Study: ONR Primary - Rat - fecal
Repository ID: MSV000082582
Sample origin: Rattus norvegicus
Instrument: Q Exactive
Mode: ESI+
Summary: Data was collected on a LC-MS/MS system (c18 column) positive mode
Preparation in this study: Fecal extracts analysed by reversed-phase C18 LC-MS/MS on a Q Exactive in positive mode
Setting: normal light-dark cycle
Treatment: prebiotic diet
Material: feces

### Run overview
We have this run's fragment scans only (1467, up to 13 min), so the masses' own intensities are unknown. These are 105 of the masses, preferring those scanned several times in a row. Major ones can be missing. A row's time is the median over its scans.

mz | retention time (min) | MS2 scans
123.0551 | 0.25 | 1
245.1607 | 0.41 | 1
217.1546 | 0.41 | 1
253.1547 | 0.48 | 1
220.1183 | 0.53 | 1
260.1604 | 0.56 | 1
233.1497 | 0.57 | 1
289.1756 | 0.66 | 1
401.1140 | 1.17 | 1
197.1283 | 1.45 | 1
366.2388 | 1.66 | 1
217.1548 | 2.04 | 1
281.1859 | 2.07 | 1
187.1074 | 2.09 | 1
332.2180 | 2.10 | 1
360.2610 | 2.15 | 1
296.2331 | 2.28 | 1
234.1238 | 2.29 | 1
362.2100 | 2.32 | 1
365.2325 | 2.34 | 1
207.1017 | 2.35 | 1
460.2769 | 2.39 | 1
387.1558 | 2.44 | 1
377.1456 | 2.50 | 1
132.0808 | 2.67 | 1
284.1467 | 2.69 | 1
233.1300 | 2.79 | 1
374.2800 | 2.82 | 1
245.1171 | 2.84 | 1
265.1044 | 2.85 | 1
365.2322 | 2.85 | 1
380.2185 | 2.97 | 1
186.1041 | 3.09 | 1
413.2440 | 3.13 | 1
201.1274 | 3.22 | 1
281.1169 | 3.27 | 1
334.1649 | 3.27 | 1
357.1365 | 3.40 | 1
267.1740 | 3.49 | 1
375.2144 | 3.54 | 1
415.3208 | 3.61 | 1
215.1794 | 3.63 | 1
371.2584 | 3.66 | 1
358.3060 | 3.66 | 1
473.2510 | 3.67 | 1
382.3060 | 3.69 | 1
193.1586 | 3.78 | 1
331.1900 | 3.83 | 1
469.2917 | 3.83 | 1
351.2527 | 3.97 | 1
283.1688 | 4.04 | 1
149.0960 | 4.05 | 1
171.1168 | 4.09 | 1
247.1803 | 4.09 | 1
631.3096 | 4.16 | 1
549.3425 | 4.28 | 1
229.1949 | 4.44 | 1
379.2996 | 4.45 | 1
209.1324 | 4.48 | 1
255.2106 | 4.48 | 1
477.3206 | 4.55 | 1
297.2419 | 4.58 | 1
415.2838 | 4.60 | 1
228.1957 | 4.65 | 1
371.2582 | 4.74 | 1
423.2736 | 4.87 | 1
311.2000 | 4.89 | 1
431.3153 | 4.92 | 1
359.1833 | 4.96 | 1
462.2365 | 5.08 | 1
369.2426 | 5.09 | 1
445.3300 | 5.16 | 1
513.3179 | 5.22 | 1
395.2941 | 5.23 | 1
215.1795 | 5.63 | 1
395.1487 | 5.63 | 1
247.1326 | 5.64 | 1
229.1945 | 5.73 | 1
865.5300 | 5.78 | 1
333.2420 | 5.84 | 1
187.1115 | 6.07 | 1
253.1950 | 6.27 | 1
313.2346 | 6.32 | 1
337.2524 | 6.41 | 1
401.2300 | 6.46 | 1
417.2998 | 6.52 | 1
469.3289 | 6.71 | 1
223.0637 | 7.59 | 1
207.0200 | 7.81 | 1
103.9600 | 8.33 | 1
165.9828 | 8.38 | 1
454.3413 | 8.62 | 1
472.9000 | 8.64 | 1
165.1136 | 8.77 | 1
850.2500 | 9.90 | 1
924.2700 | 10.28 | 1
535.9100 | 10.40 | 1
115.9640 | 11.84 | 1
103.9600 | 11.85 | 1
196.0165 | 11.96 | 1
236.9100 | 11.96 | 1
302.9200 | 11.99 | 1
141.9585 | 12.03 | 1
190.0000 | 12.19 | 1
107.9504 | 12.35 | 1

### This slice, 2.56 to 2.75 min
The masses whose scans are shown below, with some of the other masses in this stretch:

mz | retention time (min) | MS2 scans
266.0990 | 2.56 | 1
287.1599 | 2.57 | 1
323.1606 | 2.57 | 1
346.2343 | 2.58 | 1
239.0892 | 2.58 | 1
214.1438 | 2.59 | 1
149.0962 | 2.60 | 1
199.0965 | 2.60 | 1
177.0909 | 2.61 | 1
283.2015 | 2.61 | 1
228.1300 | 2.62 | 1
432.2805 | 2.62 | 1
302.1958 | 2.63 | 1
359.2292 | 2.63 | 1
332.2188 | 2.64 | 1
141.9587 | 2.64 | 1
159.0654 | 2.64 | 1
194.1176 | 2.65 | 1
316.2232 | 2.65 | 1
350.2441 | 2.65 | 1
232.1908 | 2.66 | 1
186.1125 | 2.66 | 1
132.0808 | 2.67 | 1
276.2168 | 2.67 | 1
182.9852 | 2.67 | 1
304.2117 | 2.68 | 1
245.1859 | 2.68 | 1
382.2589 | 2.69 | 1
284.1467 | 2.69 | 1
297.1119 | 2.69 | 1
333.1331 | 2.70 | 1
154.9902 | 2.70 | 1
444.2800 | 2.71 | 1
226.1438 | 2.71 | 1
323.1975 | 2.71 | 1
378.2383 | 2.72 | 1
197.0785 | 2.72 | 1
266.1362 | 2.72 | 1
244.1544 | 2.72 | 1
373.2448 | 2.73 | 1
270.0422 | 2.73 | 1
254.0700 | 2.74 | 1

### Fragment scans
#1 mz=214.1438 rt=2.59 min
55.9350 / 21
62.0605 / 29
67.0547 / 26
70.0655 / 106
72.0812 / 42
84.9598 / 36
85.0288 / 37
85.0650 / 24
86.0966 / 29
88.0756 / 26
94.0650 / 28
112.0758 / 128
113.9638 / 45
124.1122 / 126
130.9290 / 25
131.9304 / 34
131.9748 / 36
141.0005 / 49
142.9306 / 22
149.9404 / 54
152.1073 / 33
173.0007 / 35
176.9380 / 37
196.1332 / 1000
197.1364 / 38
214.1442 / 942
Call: The ion is C11H20NO3+. Confidence 0.99.
Assigned peaks: 70.0655: C4H8N+; 72.0812: C4H10N+; 112.0758: C6H10NO+; 124.1122: C8H14N+ (C3H6O3 lost); 196.1332: C11H18NO2+ (H2O lost); 214.1442: precursor

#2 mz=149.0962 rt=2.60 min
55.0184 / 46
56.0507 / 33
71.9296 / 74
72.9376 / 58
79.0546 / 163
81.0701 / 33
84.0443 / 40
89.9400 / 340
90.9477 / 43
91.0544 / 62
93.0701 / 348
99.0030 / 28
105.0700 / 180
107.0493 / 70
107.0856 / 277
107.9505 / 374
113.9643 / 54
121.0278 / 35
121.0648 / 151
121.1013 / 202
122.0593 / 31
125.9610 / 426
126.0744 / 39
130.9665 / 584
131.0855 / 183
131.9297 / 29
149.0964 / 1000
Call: The ion is C10H13O+.

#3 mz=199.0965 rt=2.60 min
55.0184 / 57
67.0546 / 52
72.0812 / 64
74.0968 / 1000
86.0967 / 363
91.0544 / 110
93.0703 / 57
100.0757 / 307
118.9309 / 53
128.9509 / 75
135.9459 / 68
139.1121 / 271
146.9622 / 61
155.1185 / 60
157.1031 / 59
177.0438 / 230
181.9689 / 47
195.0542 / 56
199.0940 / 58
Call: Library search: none. No confident formula. Small ions: 139.1121 C9H15O+, 93.0703 C7H9+, 91.0544 C7H7+, 67.0546 C5H7+, 55.0184 C3H3O+.

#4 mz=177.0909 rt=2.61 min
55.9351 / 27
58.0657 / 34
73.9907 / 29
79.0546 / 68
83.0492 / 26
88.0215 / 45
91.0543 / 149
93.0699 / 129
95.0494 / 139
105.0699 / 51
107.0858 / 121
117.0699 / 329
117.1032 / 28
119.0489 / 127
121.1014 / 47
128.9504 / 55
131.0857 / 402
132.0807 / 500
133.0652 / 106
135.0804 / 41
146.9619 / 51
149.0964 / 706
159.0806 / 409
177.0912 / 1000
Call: Ion C11H13O2+, likely [M+H]+ of C11H12O2; structure open. Confidence 0.83.
Structure candidates for C11H12O2 [M+H]+, most likely first: tetracyclo[6.3.0.02,6.05,9]undecane-3,11-dione, O=C1CC2C3CC(=O)C4C3CC2C14, p=6%; 2,3a,5,6,7,7a-hexahydro-1H-cyclopenta[a]pentalene-3,4-dione, O=C1CCC2=C1C1C(=O)CCC1C2, p=4%; none of these, p=90%
Assigned peaks: 79.0546: C6H7+ (C5H6O2 lost); 91.0543: C7H7+ (C4H6O2 lost); 93.0699: C7H9+ (C4H4O2 lost); 95.0494: C6H7O+ (C5H6O lost); 105.0699: C8H9+ (C3H4O2 lost); 107.0858: C8H11+ (C3H2O2 lost); 117.0699: C9H9+ (C2H4O2 lost); 119.0489: C8H7O+ (C3H6O lost); 121.1014: C9H13+ (C2O2 lost); 131.0857: C10H11+ (CH2O2 lost); 133.0652: C9H9O+ (C2H4O lost); 135.0804: C9H11O+ (C2H2O lost); 149.0964: C10H13O+ (CO lost); 159.0806: C11H11O+ (H2O lost); 177.0912: precursor

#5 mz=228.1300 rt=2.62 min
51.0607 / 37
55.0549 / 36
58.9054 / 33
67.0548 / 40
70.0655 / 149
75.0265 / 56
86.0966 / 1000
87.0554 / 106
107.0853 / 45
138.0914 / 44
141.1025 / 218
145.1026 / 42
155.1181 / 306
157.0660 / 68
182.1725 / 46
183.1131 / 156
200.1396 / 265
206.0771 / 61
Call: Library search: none. No confident formula. Small ions: 155.1181 C8H15N2O+, 87.0554 C3H7N2O+.

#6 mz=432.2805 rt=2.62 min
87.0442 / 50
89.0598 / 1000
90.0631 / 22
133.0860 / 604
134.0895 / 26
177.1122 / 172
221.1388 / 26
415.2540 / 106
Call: Likely Nonaethylene glycol, OCCOCCOCCOCCOCCOCCOCCOCCOCCO (C18H38O10, [M+NH4]+). Confidence 0.88. Class: Organooxygen compounds.
Structure candidates for C18H38O10 [M+NH4]+, most likely first: Nonaethylene glycol, OCCOCCOCCOCCOCCOCCOCCOCCOCCO, p=88%; none of these, p=12%
Assigned peaks: 87.0442: C4H7O2+; 89.0598: C4H9O2+; 133.0860: C6H13O3+; 177.1122: C8H17O4+; 415.2540: C18H39O10+ (NH3 lost)

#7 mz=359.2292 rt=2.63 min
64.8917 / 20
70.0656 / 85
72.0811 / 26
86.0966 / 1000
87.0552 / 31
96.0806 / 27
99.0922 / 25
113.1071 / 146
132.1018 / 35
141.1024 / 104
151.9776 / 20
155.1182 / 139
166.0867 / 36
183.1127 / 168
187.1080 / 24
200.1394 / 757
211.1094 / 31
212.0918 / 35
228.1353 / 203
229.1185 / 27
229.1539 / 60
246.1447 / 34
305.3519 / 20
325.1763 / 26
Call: Tentatively Leu-Asn-Ile, CCC(C)C(NC(=O)C(CC(N)=O)NC(=O)C(N)CC(C)C)C(=O)O or a related isomer (C16H30N4O5, [M+H]+). Confidence 0.51.
Structure candidates for C16H30N4O5 [M+H]+, most likely first: Leu-Asn-Ile, CCC(C)C(NC(=O)C(CC(N)=O)NC(=O)C(N)CC(C)C)C(=O)O, p=17%; Ile-Asn-Ile, CCC(C)C(N)C(=O)NC(CC(N)=O)C(=O)NC(C(=O)O)C(C)CC, p=12%; Ile-Asn-Leu, CCC(C)C(N)C(=O)NC(CC(N)=O)C(=O)NC(CC(C)C)C(=O)O, p=7%; Leu-Asn-Leu, CC(C)CC(N)C(=O)NC(CC(N)=O)C(=O)NC(CC(C)C)C(=O)O, p=6%; none of these, p=58%
Assigned peaks: 70.0656: C4H8N+; 86.0966: C5H12N+; 113.1071: C6H13N2+; 141.1024: C7H13N2O+; 155.1182: C8H15N2O+; 183.1127: C9H15N2O2+; 200.1394: C9H18N3O2+; 228.1353: C10H18N3O3+; 229.1539: C11H21N2O3+

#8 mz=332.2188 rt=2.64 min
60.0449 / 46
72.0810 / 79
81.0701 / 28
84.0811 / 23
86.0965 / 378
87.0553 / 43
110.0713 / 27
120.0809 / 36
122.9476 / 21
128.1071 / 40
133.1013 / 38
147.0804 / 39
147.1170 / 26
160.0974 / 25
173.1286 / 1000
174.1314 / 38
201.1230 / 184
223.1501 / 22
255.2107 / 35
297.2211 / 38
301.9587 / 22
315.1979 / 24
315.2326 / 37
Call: Ion C15H30N3O5+, likely [M+H]+ of C15H29N3O5; structure open. Confidence 0.96. Class: Carboxylic acids and derivatives.
Structure candidates for C15H29N3O5 [M+H]+, most likely first: Ser-Ile-Ile, CCC(C)C(NC(=O)C(NC(=O)C(N)CO)C(C)CC)C(=O)O, p=16%; Ser-Ile-Leu, CCC(C)C(NC(=O)C(N)CO)C(=O)NC(CC(C)C)C(=O)O, p=10%; Ser-Leu-Leu, CC(C)CC(NC(=O)C(CC(C)C)NC(=O)C(N)CO)C(=O)O, p=4%; Ser-Leu-Ile, CCC(C)C(NC(=O)C(CC(C)C)NC(=O)C(N)CO)C(=O)O, p=4%; none of these, p=66%
Assigned peaks: 60.0449: C2H6NO+; 72.0810: C4H10N+; 86.0965: C5H12N+; 87.0553: C3H7N2O+; 128.1071: C7H14NO+; 173.1286: C8H17N2O2+; 201.1230: C9H17N2O3+

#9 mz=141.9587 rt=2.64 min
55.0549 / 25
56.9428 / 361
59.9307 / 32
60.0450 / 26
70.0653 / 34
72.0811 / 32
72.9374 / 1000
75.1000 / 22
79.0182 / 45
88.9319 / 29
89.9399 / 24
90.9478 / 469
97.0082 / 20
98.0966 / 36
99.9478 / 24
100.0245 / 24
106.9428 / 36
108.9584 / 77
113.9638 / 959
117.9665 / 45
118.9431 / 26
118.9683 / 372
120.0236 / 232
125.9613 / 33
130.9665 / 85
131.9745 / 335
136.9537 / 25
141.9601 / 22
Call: Likely inorganic or metal-containing ion. Confidence 0.80.

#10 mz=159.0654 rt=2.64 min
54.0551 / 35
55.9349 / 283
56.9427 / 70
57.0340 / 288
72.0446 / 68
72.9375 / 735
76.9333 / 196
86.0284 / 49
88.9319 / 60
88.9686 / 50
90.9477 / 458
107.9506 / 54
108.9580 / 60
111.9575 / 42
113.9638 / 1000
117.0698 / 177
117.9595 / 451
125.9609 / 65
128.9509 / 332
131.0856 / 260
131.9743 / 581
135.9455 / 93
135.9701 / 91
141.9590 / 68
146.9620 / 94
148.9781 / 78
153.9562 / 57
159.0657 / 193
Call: Ion formula probably C7H11O4+. A better scan would help confirm this. Much of the strong signal is not assigned to this ion.

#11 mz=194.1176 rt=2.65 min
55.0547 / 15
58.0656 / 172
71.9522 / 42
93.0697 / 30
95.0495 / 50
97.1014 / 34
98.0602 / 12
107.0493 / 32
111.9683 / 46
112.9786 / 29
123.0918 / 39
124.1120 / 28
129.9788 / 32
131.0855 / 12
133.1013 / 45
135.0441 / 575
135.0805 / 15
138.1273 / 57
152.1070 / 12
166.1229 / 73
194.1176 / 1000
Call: Tentatively (4-carboxyphenyl)methyl-trimethylazanium, C[N+](C)(C)Cc1ccc(C(=O)O)cc1 or a related isomer (C11H16NO2, [M]+). Confidence 0.51.
Structure candidates for C11H16NO2 [M]+, most likely first: (4-carboxyphenyl)methyl-trimethylazanium, C[N+](C)(C)Cc1ccc(C(=O)O)cc1, p=23%; (3-carboxyphenyl)methyl-trimethylazanium, C[N+](C)(C)Cc1cccc(C(=O)O)c1, p=6%; none of these, p=71%
Assigned peaks: 58.0656: C3H8N+; 93.0697: C7H9+; 95.0495: C6H7O+ (C5H9NO lost); 97.1014: C7H13+ (C4H3NO2 lost); 107.0493: C7H7O+ (C4H9NO lost); 124.1120: C8H14N+ (C3H2O2 lost); 133.1013: C10H13+ (CH3NO2 lost); 135.0441: C8H7O2+ (C3H9N lost); 138.1273: C9H16N+ (C2O2 lost); 166.1229: C10H16NO+ (CO lost); 194.1176: precursor

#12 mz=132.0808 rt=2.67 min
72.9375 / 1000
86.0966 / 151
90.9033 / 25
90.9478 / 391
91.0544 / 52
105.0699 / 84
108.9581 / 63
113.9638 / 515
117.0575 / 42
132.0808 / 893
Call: Ion formula probably C9H10N+. Much of the strong signal is not assigned to this ion.

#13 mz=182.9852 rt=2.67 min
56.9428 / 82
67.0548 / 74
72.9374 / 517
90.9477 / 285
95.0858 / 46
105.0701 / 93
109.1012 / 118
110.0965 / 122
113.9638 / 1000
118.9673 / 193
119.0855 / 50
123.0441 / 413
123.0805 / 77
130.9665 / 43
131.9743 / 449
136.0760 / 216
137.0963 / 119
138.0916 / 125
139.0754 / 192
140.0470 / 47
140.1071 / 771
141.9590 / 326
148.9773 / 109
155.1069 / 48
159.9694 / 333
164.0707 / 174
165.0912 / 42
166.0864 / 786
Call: Probably not a sample metabolite as such: iron adduct ion, FeC5H7N2O2+. A better scan would help confirm this. Confidence 0.92.

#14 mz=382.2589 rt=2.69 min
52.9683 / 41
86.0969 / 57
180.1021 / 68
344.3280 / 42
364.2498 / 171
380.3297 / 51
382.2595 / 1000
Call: Ion formula probably C21H36NO5+. Confidence 0.85.
Assigned peaks: 86.0969: C5H12N+; 180.1021: C10H14NO2+; 364.2498: C21H34NO4+ (H2O lost); 382.2595: precursor

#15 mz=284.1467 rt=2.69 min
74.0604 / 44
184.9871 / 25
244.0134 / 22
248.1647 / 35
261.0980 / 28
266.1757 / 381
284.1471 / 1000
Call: Ion formula probably C12H23NNaO5+. This ion alone may not settle the call.

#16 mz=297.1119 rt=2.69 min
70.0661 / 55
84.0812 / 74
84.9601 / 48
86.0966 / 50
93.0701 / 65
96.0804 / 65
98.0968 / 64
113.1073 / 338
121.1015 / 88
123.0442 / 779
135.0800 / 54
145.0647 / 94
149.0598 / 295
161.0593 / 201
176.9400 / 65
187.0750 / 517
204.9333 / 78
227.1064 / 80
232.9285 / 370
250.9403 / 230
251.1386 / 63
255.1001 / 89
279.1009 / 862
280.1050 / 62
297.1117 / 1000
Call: Ion C18H17O4+, likely [M+H]+ of C18H16O4; structure open. Confidence 0.70.
Assigned peaks: 93.0701: C7H9+; 123.0442: C7H7O2+; 135.0800: C9H11O+; 145.0647: C10H9O+; 149.0598: C9H9O2+; 161.0593: C10H9O2+; 187.0750: C12H11O2+; 227.1064: C15H15O2+ (C3H2O2 lost); 279.1009: C18H15O3+ (H2O lost); 297.1117: precursor

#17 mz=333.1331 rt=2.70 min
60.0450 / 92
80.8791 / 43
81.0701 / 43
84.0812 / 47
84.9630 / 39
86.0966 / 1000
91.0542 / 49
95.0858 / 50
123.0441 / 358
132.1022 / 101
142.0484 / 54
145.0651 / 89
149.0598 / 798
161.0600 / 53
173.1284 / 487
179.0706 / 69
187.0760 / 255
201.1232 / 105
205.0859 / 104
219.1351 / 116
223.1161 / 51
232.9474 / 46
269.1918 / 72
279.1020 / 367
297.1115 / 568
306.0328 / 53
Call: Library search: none. No confident formula. Neutral losses: 2 H2O to 297.1115, 3 H2O to 279.1020, C6H10O4 to 187.0760. Small ions: 132.1022 C6H14NO2+, 123.0441 C7H7O2+, 95.0858 C7H11+, 86.0966 C5H12N+, 60.0450 C2H6NO+. Often a marker: 86.0966 (leucine or isoleucine immonium); isomers are possible.

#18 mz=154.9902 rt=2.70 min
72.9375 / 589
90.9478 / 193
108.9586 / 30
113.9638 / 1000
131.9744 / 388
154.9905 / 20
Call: Likely inorganic or metal-containing ion. Confidence 0.80.

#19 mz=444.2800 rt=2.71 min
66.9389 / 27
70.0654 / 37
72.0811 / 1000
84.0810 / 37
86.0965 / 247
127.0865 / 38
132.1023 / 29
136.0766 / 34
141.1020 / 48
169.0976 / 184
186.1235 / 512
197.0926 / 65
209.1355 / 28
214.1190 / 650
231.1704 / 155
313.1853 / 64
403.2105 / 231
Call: Ion C20H38N5O6+, likely [M+H]+ of C20H37N5O6; structure open. Confidence 0.86.
Assigned peaks: 72.0811: C4H10N+; 86.0965: C5H12N+; 141.1020: C7H13N2O+; 169.0976: C8H13N2O2+; 186.1235: C8H16N3O2+; 197.0926: C9H13N2O3+; 214.1190: C9H16N3O3+; 231.1704: C11H23N2O3+

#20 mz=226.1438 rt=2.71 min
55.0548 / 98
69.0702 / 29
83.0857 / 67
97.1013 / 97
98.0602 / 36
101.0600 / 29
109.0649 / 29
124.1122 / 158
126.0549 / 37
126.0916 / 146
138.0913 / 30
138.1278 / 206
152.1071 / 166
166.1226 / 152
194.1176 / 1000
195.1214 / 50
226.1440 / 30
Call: Ion C12H20NO3+, likely [M+H]+ of C12H19NO3; structure open. Confidence 0.88.
Assigned peaks: 55.0548: C4H7+; 83.0857: C6H11+; 97.1013: C7H13+; 124.1122: C8H14N+; 126.0916: C7H12NO+; 138.1278: C9H16N+ (C3H4O3 lost); 152.1071: C9H14NO+ (C3H6O2 lost); 166.1226: C10H16NO+ (C2H4O2 lost); 194.1176: C11H16NO2+ (CH4O lost); 226.1440: precursor

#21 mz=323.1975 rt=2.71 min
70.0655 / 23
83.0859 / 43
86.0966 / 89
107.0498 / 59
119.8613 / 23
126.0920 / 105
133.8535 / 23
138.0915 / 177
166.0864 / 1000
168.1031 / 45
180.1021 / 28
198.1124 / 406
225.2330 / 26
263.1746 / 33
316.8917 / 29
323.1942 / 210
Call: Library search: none. Tentative formulas, best first: C17H27N2O4+ 0.22. Small ions: 138.0915 C8H12NO+, 126.0920 C7H12NO+, 107.0498 C7H7O+, 86.0966 C5H12N+.

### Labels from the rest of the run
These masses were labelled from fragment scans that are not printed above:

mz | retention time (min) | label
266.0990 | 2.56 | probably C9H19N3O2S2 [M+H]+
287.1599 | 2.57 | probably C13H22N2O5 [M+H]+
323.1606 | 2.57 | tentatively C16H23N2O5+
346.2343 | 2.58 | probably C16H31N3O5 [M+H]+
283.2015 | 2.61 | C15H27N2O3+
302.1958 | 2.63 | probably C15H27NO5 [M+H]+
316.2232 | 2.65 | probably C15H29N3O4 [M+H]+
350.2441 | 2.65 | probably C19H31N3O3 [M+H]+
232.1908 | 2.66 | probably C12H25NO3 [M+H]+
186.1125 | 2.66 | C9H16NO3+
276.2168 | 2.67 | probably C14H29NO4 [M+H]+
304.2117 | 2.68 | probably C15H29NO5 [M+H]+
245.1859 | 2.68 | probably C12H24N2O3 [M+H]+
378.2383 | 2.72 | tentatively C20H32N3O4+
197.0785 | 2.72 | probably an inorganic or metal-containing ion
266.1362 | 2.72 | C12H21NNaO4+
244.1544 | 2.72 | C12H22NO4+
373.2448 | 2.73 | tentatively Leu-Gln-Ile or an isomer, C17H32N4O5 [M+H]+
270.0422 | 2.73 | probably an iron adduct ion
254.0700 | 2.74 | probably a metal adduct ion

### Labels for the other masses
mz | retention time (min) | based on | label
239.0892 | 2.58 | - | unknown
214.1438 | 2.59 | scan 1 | C11H20NO3+
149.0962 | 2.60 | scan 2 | probably C10H13O+
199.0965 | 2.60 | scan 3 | unknown
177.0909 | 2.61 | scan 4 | probably C11H12O2 [M+H]+
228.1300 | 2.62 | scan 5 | unknown
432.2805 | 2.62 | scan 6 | likely Nonaethylene glycol, C18H38O10 [M+NH4]+, usually a lab contaminant
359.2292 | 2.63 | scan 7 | tentatively Leu-Asn-Ile or an isomer, C16H30N4O5 [M+H]+
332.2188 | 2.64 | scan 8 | probably C15H29N3O5 [M+H]+
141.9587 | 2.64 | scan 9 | probably an inorganic or metal-containing ion
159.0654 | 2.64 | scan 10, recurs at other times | tentatively C7H11O4+ (the spectrum may be mixed) (perhaps background, or a peak's tail)
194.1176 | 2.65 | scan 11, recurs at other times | tentatively (4-carboxyphenyl)methyl-trimethylazanium or an isomer, C11H16NO2 [M]+, usually a lab contaminant (perhaps background, or a peak's tail)
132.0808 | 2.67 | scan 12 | tentatively C9H10N+ (the spectrum may be mixed)
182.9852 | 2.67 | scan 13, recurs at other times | probably an iron adduct ion (perhaps background, or a peak's tail)
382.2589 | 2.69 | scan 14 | tentatively C21H36NO5+
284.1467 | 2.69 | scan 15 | tentatively C12H23NNaO5+
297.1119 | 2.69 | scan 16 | probably C18H16O4 [M+H]+
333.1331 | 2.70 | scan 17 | unknown
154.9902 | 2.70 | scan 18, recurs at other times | probably an inorganic or metal-containing ion (perhaps background, or a peak's tail)
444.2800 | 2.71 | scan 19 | probably C20H37N5O6 [M+H]+
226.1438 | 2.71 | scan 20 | probably C12H19NO3 [M+H]+
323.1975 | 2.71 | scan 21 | unknown